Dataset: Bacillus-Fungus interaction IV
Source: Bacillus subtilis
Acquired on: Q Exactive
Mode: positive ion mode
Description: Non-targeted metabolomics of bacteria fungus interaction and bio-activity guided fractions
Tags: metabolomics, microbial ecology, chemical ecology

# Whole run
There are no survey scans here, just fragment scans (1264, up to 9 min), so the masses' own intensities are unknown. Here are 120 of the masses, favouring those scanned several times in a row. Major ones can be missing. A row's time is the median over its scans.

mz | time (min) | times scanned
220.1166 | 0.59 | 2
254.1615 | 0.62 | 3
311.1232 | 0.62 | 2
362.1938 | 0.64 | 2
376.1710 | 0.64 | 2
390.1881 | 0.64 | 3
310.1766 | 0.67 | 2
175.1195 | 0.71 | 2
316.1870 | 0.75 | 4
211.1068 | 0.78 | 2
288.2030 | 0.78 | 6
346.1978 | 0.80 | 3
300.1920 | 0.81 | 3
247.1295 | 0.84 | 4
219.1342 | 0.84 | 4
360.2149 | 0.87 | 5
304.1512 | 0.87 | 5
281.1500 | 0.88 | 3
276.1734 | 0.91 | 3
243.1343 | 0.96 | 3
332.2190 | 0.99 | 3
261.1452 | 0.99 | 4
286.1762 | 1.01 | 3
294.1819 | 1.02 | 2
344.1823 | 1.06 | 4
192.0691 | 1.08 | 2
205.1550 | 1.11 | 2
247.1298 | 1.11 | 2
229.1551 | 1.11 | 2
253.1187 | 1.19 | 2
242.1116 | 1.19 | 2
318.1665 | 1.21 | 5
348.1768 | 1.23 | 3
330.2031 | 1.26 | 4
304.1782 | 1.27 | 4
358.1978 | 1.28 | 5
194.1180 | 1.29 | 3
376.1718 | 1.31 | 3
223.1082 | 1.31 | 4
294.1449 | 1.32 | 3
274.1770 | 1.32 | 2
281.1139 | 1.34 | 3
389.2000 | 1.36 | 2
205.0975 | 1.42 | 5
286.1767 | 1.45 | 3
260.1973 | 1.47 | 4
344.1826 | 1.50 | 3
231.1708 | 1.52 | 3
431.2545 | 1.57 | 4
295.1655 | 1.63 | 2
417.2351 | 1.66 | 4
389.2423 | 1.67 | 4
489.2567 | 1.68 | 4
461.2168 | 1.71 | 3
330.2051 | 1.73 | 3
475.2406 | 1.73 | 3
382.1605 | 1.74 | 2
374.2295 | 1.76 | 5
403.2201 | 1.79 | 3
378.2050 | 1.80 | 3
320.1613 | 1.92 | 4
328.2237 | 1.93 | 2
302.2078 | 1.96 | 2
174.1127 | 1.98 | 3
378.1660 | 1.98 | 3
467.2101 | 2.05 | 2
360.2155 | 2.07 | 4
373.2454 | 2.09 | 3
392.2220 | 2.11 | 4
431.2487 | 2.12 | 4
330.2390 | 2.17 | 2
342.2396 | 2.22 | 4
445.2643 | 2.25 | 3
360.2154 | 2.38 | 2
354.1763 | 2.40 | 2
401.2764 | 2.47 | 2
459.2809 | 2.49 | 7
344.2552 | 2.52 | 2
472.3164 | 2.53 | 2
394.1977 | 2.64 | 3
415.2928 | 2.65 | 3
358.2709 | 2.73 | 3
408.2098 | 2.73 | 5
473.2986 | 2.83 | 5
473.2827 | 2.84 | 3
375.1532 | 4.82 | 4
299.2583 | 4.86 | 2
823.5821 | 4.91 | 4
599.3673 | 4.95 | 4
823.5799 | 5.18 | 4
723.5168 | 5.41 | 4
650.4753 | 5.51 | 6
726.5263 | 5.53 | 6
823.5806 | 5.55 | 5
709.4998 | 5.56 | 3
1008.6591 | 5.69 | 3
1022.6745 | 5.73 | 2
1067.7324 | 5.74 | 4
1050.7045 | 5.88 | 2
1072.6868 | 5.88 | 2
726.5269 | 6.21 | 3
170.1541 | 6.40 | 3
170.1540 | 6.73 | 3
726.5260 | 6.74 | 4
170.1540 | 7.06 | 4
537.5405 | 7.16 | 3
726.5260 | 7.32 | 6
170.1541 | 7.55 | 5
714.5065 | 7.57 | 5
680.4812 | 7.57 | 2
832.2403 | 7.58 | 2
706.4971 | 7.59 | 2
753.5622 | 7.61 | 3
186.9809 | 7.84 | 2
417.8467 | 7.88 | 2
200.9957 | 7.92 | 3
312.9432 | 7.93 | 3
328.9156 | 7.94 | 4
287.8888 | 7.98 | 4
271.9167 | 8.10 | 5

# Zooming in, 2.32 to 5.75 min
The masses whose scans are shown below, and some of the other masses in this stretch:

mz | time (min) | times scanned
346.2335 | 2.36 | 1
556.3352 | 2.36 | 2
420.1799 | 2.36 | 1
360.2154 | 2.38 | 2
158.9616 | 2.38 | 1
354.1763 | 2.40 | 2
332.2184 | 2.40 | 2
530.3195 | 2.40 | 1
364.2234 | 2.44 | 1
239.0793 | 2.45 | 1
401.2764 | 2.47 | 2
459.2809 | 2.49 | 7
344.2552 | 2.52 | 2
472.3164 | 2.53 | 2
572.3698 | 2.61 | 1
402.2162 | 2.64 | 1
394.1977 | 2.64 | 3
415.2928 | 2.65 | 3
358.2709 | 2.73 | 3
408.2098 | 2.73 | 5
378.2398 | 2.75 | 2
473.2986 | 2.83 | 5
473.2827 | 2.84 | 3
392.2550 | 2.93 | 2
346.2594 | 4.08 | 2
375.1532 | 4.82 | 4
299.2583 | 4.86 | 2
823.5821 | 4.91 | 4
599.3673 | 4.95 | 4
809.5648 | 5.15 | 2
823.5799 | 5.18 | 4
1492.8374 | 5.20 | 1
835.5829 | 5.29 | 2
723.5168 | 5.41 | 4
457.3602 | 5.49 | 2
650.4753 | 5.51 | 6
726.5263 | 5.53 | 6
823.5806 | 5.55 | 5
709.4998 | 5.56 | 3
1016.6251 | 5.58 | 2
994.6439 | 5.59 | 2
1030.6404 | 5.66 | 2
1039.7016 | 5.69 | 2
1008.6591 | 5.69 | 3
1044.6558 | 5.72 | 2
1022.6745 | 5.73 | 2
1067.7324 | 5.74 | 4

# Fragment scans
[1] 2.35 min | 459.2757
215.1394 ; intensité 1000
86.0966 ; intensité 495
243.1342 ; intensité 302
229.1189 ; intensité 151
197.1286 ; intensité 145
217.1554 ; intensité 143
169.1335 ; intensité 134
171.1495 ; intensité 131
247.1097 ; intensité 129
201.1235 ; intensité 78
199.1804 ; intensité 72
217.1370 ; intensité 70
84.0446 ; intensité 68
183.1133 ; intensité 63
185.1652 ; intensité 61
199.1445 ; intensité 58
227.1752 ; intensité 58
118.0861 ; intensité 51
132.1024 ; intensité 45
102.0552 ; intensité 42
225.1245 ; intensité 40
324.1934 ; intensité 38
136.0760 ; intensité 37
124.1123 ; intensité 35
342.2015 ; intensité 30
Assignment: By mass alone: 171.1495 C9H19N2O+, 169.1335 C9H17N2O+, 118.0861 C5H12NO2+, 86.0966 C5H12N+, 84.0446 C4H6NO+.

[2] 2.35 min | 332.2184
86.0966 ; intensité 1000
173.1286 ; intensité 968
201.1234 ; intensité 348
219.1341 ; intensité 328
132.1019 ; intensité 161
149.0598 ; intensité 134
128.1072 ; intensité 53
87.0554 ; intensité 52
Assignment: Ion C15H30N3O5+, likely [M+H]+ of C15H29N3O5; structure open. (p = 0.98).
Peak formulas, by exact mass: 219.1341 C9H19N2O4+; 201.1234 C9H17N2O3+; 173.1286 C8H17N2O2+; 149.0598 C9H9O2+; 132.1019 C6H14NO2+; 128.1072 C7H14NO+; 87.0554 C3H7N2O+; 86.0966 C5H12N+
Ranked candidates for C15H29N3O5 [M+H]+: Ile-Ser-Ile, CCC(C)C(N)C(=O)NC(CO)C(=O)NC(C(=O)O)C(C)CC: 11%; Leu-Ser-Leu, CC(C)CC(N)C(=O)NC(CO)C(=O)NC(CC(C)C)C(=O)O: 6%; Ile-Ser-Leu, CCC(C)C(N)C(=O)NC(CO)C(=O)NC(CC(C)C)C(=O)O: 4%; Leu-Ser-Ile, CCC(C)C(NC(=O)C(CO)NC(=O)C(N)CC(C)C)C(=O)O: 4%; other: 75%

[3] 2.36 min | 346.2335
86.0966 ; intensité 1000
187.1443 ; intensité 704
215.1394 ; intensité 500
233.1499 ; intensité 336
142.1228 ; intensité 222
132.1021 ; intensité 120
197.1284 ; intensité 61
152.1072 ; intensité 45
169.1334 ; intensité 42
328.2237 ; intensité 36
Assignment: Ion C16H32N3O5+, likely [M+H]+ of C16H31N3O5; structure open. (p = 0.97). Likely class: Polypeptides.
Peak formulas, by exact mass: 233.1499 C10H21N2O4+; 215.1394 C10H19N2O3+; 197.1284 C10H17N2O2+; 187.1443 C9H19N2O2+; 169.1334 C9H17N2O+; 152.1072 C9H14NO+; 142.1228 C8H16NO+; 132.1021 C6H14NO2+; 86.0966 C5H12N+
Ranked candidates for C16H31N3O5 [M+H]+: Thr-Ile-Ile, CCC(C)C(NC(=O)C(NC(=O)C(N)C(C)O)C(C)CC)C(=O)O: 13%; Thr-Ile-Leu, CCC(C)C(NC(=O)C(N)C(C)O)C(=O)NC(CC(C)C)C(=O)O: 7%; Thr-Leu-Ile, CCC(C)C(NC(=O)C(CC(C)C)NC(=O)C(N)C(C)O)C(=O)O: 5%; other: 75%

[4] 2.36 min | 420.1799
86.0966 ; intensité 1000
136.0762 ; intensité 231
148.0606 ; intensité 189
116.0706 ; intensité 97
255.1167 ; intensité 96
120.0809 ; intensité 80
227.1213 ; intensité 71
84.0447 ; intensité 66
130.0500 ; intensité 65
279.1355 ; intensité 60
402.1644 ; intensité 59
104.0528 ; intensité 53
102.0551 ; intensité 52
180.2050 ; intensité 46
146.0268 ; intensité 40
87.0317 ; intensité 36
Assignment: Ion C17H30N3O7S+, likely [M+H]+ of C17H29N3O7S; structure open. (p = 0.80).
Peak formulas, by exact mass: 255.1167 C12H19N2O2S+; 227.1213 C11H19N2OS+; 148.0606 C5H10NO4+; 136.0762 C8H10NO+; 130.0500 C5H8NO3+; 120.0809 C8H10N+; 116.0706 C5H10NO2+; 104.0528 C4H10NS+; 102.0551 C4H8NO2+; 86.0966 C5H12N+; 84.0447 C4H6NO+
Ranked candidates for C17H29N3O7S [M+H]+: CSCCC(NC=O)C(=O)NC(CC(C)C)C(=O)NC(CCC(=O)O)C(=O)O: 49%; other: 51%

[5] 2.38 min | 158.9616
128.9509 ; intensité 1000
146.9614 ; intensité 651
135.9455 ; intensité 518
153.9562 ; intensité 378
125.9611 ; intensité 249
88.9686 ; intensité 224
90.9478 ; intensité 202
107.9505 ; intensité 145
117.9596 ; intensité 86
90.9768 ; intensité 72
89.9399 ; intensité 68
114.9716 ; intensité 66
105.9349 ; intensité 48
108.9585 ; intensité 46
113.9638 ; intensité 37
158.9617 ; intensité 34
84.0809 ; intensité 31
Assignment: Likely salt cluster ion. (p = 0.80)

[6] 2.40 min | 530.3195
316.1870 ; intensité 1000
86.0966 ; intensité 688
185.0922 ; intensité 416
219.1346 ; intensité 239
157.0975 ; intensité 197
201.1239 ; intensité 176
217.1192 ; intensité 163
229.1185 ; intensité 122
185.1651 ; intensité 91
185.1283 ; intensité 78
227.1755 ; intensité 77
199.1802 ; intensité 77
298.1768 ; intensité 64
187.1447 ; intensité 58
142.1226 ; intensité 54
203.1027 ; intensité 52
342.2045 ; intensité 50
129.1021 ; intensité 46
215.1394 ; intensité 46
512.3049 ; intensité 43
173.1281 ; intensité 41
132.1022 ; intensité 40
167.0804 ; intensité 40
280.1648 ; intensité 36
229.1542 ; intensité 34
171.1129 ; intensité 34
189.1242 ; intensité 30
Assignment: Tentatively CCC(C)C(N)C(=O)NC(C(=O)N1CCCC1C(=O)NC(CO)C(=O)NC(CC(C)C)C(=O)O)C(C)O or a related isomer (C24H43N5O8, [M+H]+). (p = 0.51). Likely class: Polypeptides.
Peak formulas, by exact mass: 316.1870 C14H26N3O5+; 298.1768 C14H24N3O4+; 229.1185 C10H17N2O4+; 227.1755 C12H23N2O2+; 219.1346 C9H19N2O4+; 217.1192 C9H17N2O4+; 215.1394 C10H19N2O3+; 203.1027 C8H15N2O4+; 201.1239 C9H17N2O3+; 199.1802 C11H23N2O+; 187.1447 C9H19N2O2+; 185.1651 C10H21N2O+; 185.1283 C9H17N2O2+; 185.0922 C8H13N2O3+; 173.1281 C8H17N2O2+; 157.0975 C7H13N2O2+; 142.1226 C8H16NO+; 132.1022 C6H14NO2+; 129.1021 C6H13N2O+; 86.0966 C5H12N+

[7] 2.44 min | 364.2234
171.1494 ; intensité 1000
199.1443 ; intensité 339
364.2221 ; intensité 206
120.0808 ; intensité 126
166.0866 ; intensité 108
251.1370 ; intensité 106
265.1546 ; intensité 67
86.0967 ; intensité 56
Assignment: [M+H]+ of C19H29N3O4; probably Val-Val-Phe, CC(C)C(N)C(=O)NC(C(=O)NC(Cc1ccccc1)C(=O)O)C(C)C or a near isomer. (p = 0.74). Likely class: Polypeptides.
Peak formulas, by exact mass: 364.2221 precursor; 265.1546 C14H21N2O3+ (C5H9NO lost); 199.1443 C10H19N2O2+; 171.1494 C9H19N2O+; 166.0866 C9H12NO2+; 120.0808 C8H10N+; 86.0967 C5H12N+

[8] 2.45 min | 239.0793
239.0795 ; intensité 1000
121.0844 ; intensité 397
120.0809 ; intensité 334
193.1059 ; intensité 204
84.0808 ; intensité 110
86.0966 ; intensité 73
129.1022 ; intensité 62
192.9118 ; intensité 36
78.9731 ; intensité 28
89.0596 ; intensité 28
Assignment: Composition C12H12N2NaO2+; not identified further. Another ion of the same compound would help confirm this.

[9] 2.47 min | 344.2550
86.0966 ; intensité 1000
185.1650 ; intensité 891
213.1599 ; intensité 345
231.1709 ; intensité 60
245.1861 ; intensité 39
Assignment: Tentatively Val-Leu-Ile, CCC(C)C(NC(=O)C(CC(C)C)NC(=O)C(N)C(C)C)C(=O)O or a related isomer (C17H33N3O4, [M+H]+). (p = 0.51). Likely class: Polypeptides.
Peak formulas, by exact mass: 231.1709 C11H23N2O3+; 213.1599 C11H21N2O2+; 185.1650 C10H21N2O+; 86.0966 C5H12N+

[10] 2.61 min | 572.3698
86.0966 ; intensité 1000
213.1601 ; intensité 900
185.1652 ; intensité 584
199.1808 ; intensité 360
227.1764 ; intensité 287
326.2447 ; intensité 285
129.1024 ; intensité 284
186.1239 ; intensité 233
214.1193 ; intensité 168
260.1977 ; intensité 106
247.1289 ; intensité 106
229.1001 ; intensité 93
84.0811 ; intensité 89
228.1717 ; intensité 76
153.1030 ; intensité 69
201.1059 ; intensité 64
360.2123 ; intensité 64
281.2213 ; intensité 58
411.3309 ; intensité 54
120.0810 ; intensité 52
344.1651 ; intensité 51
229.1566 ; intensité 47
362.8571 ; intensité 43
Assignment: By mass alone: 153.1030 C8H13N2O+, 129.1024 C6H13N2O+, 120.0810 C8H10N+, 86.0966 C5H12N+, 84.0811 C5H10N+.

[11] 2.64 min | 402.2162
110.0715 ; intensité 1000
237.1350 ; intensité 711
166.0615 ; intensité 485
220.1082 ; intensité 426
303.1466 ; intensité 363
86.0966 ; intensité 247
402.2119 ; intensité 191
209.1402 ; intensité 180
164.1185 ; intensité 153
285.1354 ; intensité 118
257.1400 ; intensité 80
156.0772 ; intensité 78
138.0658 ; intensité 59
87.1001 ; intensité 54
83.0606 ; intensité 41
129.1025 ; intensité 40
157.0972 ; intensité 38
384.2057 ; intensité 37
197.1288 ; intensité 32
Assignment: [M+H]+ of C20H27N5O4; probably CC(C)C(N)C(=O)NC(Cc1cnc[nH]1)C(=O)NC(Cc1ccccc1)C(=O)O or a near isomer. (p = 0.74).
Peak formulas, by exact mass: 402.2119 precursor; 285.1354 C15H17N4O2+; 257.1400 C14H17N4O+; 237.1350 C11H17N4O2+; 220.1082 C11H14N3O2+; 209.1402 C10H17N4O+; 166.0615 C7H8N3O2+; 164.1185 C9H14N3+; 156.0772 C6H10N3O2+; 138.0658 C6H8N3O+; 129.1025 C6H13N2O+; 110.0715 C5H8N3+; 86.0966 C5H12N+; 83.0606 C4H7N2+

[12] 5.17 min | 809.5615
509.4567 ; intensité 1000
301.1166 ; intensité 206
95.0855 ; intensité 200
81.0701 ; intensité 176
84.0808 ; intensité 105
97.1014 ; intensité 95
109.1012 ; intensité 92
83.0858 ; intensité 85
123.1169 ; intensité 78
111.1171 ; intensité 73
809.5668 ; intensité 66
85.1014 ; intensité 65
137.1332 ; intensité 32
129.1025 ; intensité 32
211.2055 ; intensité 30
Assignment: Ion C41H82N2O11P+, likely [M+H]+ of C41H81N2O11P; structure open. (p = 0.90). Likely class: Glycerophospholipids.
Peak formulas, by exact mass: 809.5668 precursor; 509.4567 C32H61O4+; 301.1166 C9H22N2O7P+; 123.1169 C9H15+; 111.1171 C8H15+; 109.1012 C8H13+; 97.1014 C7H13+; 95.0855 C7H11+; 85.1014 C6H13+; 84.0808 C5H10N+; 83.0858 C6H11+; 81.0701 C6H9+
Ranked candidates for C41H81N2O11P [M+H]+: CCCCCCCCCCCCCCC(=O)OCC(COP(=O)(O)OCC(O)COC(=O)C(N)CCCCN)OC(=O)CCCCCCCCCCCCC: 29%; CCCCCCCCCCCCCCC(=O)OC(COC(=O)CCCCCCCCCCCCC)COP(=O)(O)OCC(O)COC(=O)C(N)CCCCN (in silico): 13%; other: 58%

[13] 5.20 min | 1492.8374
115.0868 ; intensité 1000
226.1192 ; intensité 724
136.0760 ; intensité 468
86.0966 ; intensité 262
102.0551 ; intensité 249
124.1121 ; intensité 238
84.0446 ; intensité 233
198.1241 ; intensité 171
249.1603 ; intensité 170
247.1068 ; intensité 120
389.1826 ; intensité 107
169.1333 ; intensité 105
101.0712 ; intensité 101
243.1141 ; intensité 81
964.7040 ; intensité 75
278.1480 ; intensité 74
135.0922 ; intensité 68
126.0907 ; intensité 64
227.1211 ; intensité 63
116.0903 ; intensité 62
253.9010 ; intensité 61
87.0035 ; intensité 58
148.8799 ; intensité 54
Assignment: Ion C74H115N12O20+, likely [M+H]+ of C74H114N12O20; structure open. The selected precursor is its M+1 isotope peak. (p = 0.71)

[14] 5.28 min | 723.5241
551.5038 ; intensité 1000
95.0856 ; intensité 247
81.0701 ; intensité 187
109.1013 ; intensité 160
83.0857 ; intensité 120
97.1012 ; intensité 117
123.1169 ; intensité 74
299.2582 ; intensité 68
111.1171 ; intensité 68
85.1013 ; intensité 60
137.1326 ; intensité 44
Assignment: By mass alone: 123.1169 C9H15+, 111.1171 C8H15+, 109.1013 C8H13+, 97.1012 C7H13+, 95.0856 C7H11+, 85.1013 C6H13+, 83.0857 C6H11+, 81.0701 C6H9+. Ranked ion formulas (unconfirmed): C38H75O12+, score 0.38.

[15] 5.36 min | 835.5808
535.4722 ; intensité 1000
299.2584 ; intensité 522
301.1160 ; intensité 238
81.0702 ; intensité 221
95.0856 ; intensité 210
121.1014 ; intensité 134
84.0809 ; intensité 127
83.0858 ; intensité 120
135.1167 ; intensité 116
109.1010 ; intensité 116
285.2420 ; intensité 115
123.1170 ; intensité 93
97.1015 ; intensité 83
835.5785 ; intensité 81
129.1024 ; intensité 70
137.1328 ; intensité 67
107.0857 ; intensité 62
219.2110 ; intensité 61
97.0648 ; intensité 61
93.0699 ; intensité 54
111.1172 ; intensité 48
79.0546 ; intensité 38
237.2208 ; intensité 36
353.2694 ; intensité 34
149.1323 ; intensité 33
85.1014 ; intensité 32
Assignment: By mass alone: 137.1328 C10H17+, 135.1167 C10H15+, 129.1024 C6H13N2O+, 123.1170 C9H15+, 121.1014 C9H13+, 109.1010 C8H13+, 107.0857 C8H11+, 97.1015 C7H13+, 97.0648 C6H9O+, 95.0856 C7H11+, 93.0699 C7H9+, 84.0809 C5H10N+, 83.0858 C6H11+, 81.0702 C6H9+.

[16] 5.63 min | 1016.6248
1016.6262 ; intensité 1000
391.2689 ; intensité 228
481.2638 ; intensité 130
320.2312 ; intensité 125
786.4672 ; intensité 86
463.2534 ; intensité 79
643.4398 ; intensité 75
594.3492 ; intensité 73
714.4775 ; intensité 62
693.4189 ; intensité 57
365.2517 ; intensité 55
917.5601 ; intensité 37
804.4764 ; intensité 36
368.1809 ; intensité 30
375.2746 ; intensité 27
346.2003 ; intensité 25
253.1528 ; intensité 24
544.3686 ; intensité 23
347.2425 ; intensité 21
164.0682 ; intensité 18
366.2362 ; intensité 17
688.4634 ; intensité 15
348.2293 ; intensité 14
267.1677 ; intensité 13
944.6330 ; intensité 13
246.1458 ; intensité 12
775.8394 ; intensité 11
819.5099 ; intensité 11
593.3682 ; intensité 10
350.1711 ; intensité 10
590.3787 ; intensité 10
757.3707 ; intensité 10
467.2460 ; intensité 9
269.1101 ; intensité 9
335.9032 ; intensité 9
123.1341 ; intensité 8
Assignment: Tentatively Lipopeptide NO, CC(C)CCCCCCC1CC(=O)NC(CCC(=O)O)C(=O)NC(CC(C)C)C(=O)NC(CC(C)C)C(=O)NC(C(C)C)C(=O)NC(CC(=O)O)C(=O)NC(CC(C)C)C(=O)NC(CC(C)C)C(=O)O1 or a related isomer (C50H87N7O13, [M+Na]+). (p = 0.52).
Peak formulas, by exact mass: 1016.6262 precursor; 786.4672 C41H64N5O10+; 320.2312 C16H31N3NaO2+; 253.1528 C11H22N2NaO3+

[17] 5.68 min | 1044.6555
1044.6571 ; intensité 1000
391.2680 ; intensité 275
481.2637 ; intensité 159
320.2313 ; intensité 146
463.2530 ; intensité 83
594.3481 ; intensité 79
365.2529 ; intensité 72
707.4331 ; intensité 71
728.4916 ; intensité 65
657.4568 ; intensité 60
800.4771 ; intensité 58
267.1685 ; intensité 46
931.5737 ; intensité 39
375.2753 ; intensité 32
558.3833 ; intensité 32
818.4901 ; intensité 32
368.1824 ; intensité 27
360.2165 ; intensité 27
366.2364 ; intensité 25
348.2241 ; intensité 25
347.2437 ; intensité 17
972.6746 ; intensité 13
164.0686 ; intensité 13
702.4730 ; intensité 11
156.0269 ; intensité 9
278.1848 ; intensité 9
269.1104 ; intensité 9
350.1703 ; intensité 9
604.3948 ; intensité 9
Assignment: Ion C52H91N7NaO13+, likely [M+Na]+ of C52H91N7O13; structure open. (p = 0.96). Likely class: Peptidomimetics.
Peak formulas, by exact mass: 1044.6571 precursor; 348.2241 C14H30N5O5+; 320.2313 C16H31N3NaO2+; 267.1685 C12H24N2NaO3+
Ranked candidates for C52H91N7O13 [M+Na]+: CCC(C)CCCCCCCC1CC(=O)NC(CCC(=O)O)C(=O)NC(CC(C)C)C(=O)NC(CC(C)C)C(=O)NC(C(C)C)C(=O)NC(CC(=O)O)C(=O)NC(CC(C)C)C(=O)NC(CC(C)C)C(=O)O1: 7%; CCC(C)C1NC(=O)C(CC(C)C)NC(=O)C(CC(=O)O)NC(=O)C(C(C)C)NC(=O)C(CC(C)C)NC(=O)C(CC(C)C)NC(=O)C(CCC(=O)O)NC(=O)CC(CCCCCCCCC(C)C)OC1=O: 5%; Surfactin B, CC(C)CCCCCCCCC1CC(=O)NC(CCC(=O)O)C(=O)NC(CC(C)C)C(=O)NC(CC(C)C)C(=O)NC(C(C)C)C(=O)NC(CC(=O)O)C(=O)NC(CC(C)C)C(=O)NC(CC(C)C)C(=O)O1: 4%; CC(C)CCCCCCCCCC1CC(=O)NC(CC(=O)O)C(=O)NC(CC(C)C)C(=O)NC(CC(C)C)C(=O)NC(C(C)C)C(=O)NC(C(C)C)C(=O)NC(CCC(=O)O)C(=O)NC(CC(C)C)C(=O)O1: 3%; other: 81%

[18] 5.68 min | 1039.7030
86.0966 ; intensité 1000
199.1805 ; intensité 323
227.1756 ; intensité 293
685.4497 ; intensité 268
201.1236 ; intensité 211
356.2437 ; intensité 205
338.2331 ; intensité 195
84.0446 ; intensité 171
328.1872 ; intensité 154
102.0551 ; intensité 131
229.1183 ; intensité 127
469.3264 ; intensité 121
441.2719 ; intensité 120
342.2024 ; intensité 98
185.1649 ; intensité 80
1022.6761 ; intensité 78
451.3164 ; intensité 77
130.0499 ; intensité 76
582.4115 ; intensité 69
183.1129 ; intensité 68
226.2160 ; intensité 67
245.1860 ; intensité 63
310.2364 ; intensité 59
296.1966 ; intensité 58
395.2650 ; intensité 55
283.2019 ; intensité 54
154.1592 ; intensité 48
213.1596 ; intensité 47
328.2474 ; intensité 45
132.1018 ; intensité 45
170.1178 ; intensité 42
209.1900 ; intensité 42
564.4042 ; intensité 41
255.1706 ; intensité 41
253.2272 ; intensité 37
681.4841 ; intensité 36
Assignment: Elutes with scan 17, and together they fit one molecule, C52H91N7O13, as [M+Na]+ there and [M+NH4]+ here. Surfactin B, CC(C)CCCCCCCCC1CC(=O)NC(CCC(=O)O)C(=O)NC(CC(C)C)C(=O)NC(CC(C)C)C(=O)NC(C(C)C)C(=O)NC(CC(=O)O)C(=O)NC(CC(C)C)C(=O)NC(CC(C)C)C(=O)O1 or a close isomer (C52H91N7O13, [M+NH4]+). (p = 0.98). Likely class: Peptidomimetics.
Peak formulas, by exact mass: 1022.6761 C52H92N7O13+ (NH3 lost); 342.2024 C16H28N3O5+; 296.1966 C15H26N3O3+; 283.2019 C15H27N2O3+; 255.1706 C13H23N2O3+; 245.1860 C12H25N2O3+; 229.1183 C10H17N2O4+; 227.1756 C12H23N2O2+; 226.2160 C14H28NO+; 213.1596 C11H21N2O2+; 209.1900 C14H25O+; 201.1236 C9H17N2O3+; 199.1805 C11H23N2O+; 185.1649 C10H21N2O+; 183.1129 C9H15N2O2+; 170.1178 C9H16NO2+; 154.1592 C10H20N+; 132.1018 C6H14NO2+; 130.0499 C5H8NO3+; 102.0551 C4H8NO2+; 86.0966 C5H12N+; 84.0446 C4H6NO+
Ranked candidates for C52H91N7O13 [M+NH4]+: Surfactin B, CC(C)CCCCCCCCC1CC(=O)NC(CCC(=O)O)C(=O)NC(CC(C)C)C(=O)NC(CC(C)C)C(=O)NC(C(C)C)C(=O)NC(CC(=O)O)C(=O)NC(CC(C)C)C(=O)NC(CC(C)C)C(=O)O1: 17%; Surfactin, CCCCCCCCCCCC1CC(=O)NC(CCC(=O)O)C(=O)NC(CC(C)C)C(=O)NC(CC(C)C)C(=O)NC(C(C)C)C(=O)NC(CC(=O)O)C(=O)NC(CC(C)C)C(=O)NC(CC(C)C)C(=O)O1: 9%; CCC(C)C1NC(=O)C(CC(C)C)NC(=O)C(CC(=O)O)NC(=O)C(C(C)C)NC(=O)C(CC(C)C)NC(=O)C(CC(C)C)NC(=O)C(CCC(=O)O)NC(=O)CC(CCCCCCCCC(C)C)OC1=O: 6%; CCC(C)CCCCCCCC1CC(=O)NC(CCC(=O)O)C(=O)NC(CC(C)C)C(=O)NC(CC(C)C)C(=O)NC(C(C)C)C(=O)NC(CC(=O)O)C(=O)NC(CC(C)C)C(=O)NC(CC(C)C)C(=O)O1: 4%; other: 64%

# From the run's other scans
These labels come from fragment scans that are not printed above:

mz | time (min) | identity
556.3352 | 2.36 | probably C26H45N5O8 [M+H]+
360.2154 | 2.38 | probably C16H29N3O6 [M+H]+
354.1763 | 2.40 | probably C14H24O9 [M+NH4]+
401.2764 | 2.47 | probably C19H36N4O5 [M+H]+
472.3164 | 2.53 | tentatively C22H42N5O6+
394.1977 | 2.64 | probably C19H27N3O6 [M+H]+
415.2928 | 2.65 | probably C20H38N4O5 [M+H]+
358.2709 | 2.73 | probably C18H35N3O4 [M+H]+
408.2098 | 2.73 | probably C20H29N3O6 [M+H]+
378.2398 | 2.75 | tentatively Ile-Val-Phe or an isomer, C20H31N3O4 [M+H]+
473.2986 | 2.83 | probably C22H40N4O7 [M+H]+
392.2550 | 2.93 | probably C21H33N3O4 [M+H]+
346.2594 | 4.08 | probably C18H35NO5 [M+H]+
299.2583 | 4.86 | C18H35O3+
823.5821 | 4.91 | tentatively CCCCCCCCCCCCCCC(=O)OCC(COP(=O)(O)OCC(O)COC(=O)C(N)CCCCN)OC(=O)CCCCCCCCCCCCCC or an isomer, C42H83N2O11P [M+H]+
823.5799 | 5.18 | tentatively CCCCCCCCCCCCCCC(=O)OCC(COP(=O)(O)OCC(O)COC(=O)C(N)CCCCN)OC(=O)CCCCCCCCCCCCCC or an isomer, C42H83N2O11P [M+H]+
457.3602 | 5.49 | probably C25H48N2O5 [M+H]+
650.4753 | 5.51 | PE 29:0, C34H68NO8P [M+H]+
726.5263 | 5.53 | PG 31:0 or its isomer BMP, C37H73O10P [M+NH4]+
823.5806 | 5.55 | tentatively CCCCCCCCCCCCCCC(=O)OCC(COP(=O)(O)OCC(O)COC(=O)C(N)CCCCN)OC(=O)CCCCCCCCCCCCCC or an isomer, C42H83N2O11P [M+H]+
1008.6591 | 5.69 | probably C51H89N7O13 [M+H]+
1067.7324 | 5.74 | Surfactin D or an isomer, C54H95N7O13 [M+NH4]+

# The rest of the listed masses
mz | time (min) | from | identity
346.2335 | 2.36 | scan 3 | probably C16H31N3O5 [M+H]+
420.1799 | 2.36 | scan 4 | probably C17H29N3O7S [M+H]+
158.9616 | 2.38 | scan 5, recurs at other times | probably a salt cluster ion (perhaps background, or a peak's tail)
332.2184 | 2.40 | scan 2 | probably C15H29N3O5 [M+H]+
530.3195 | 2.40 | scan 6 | tentatively CCC(C)C(N)C(=O)NC(C(=O)N1CCCC1C(=O)NC(CO)C(=O)NC(CC(C)C)C(=O)O)C(C)O or an isomer, C24H43N5O8 [M+H]+
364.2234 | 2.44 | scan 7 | likely Val-Val-Phe or an isomer, C19H29N3O4 [M+H]+
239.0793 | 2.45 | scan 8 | probably C12H12N2NaO2+
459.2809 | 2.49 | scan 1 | no label
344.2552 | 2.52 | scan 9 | tentatively Val-Leu-Ile or an isomer, C17H33N3O4 [M+H]+
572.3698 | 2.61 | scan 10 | no label
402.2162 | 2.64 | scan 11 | likely CC(C)C(N)C(=O)NC(Cc1cnc[nH]1)C(=O)NC(Cc1ccccc1)C(=O)O or an isomer, C20H27N5O4 [M+H]+
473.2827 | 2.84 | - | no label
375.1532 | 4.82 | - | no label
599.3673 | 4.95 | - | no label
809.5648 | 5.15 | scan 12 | probably C41H81N2O11P [M+H]+
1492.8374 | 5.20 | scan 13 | perhaps an isotope peak of C74H115N12O20+
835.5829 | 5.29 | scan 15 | no label
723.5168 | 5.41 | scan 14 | no label
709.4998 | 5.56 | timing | probably [M+H]+ of the molecule that gives 726.5263 (PG 31:0 or its isomer BMP)
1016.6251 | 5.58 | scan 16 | tentatively Lipopeptide NO or an isomer, C50H87N7O13 [M+Na]+
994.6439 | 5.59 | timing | probably [M+H]+ of the molecule that gives 1016.6251 (tentatively Lipopeptide NO or an isomer)
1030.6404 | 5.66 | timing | probably [M+Na]+ of the molecule that gives 1008.6591 (C51H89N7O13)
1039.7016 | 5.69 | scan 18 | Surfactin B or an isomer, C52H91N7O13 [M+NH4]+
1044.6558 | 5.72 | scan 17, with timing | probably [M+Na]+ of the molecule that gives 1039.7016 (Surfactin B or an isomer)
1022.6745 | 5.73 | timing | probably [M+H]+ of the molecule that gives 1039.7016 (Surfactin B or an isomer)

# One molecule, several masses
- At 5.53 min, 2 masses probably come from one molecule, PG 31:0 or its isomer BMP (C37H73O10P): 726.5263 [M+NH4]+ and 709.4998 [M+H]+.
- At 5.58 min, 2 masses probably come from one molecule, tentatively Lipopeptide NO or an isomer (C50H87N7O13): 1016.6251 [M+Na]+ and 994.6439 [M+H]+.
- At 5.69 min, 3 masses probably come from one molecule, Surfactin B or an isomer (C52H91N7O13): 1039.7016 [M+NH4]+, 1022.6745 [M+H]+ and 1044.6558 [M+Na]+.
- At 5.69 min, 2 masses probably come from one molecule, C51H89N7O13: 1008.6591 [M+H]+ and 1030.6404 [M+Na]+.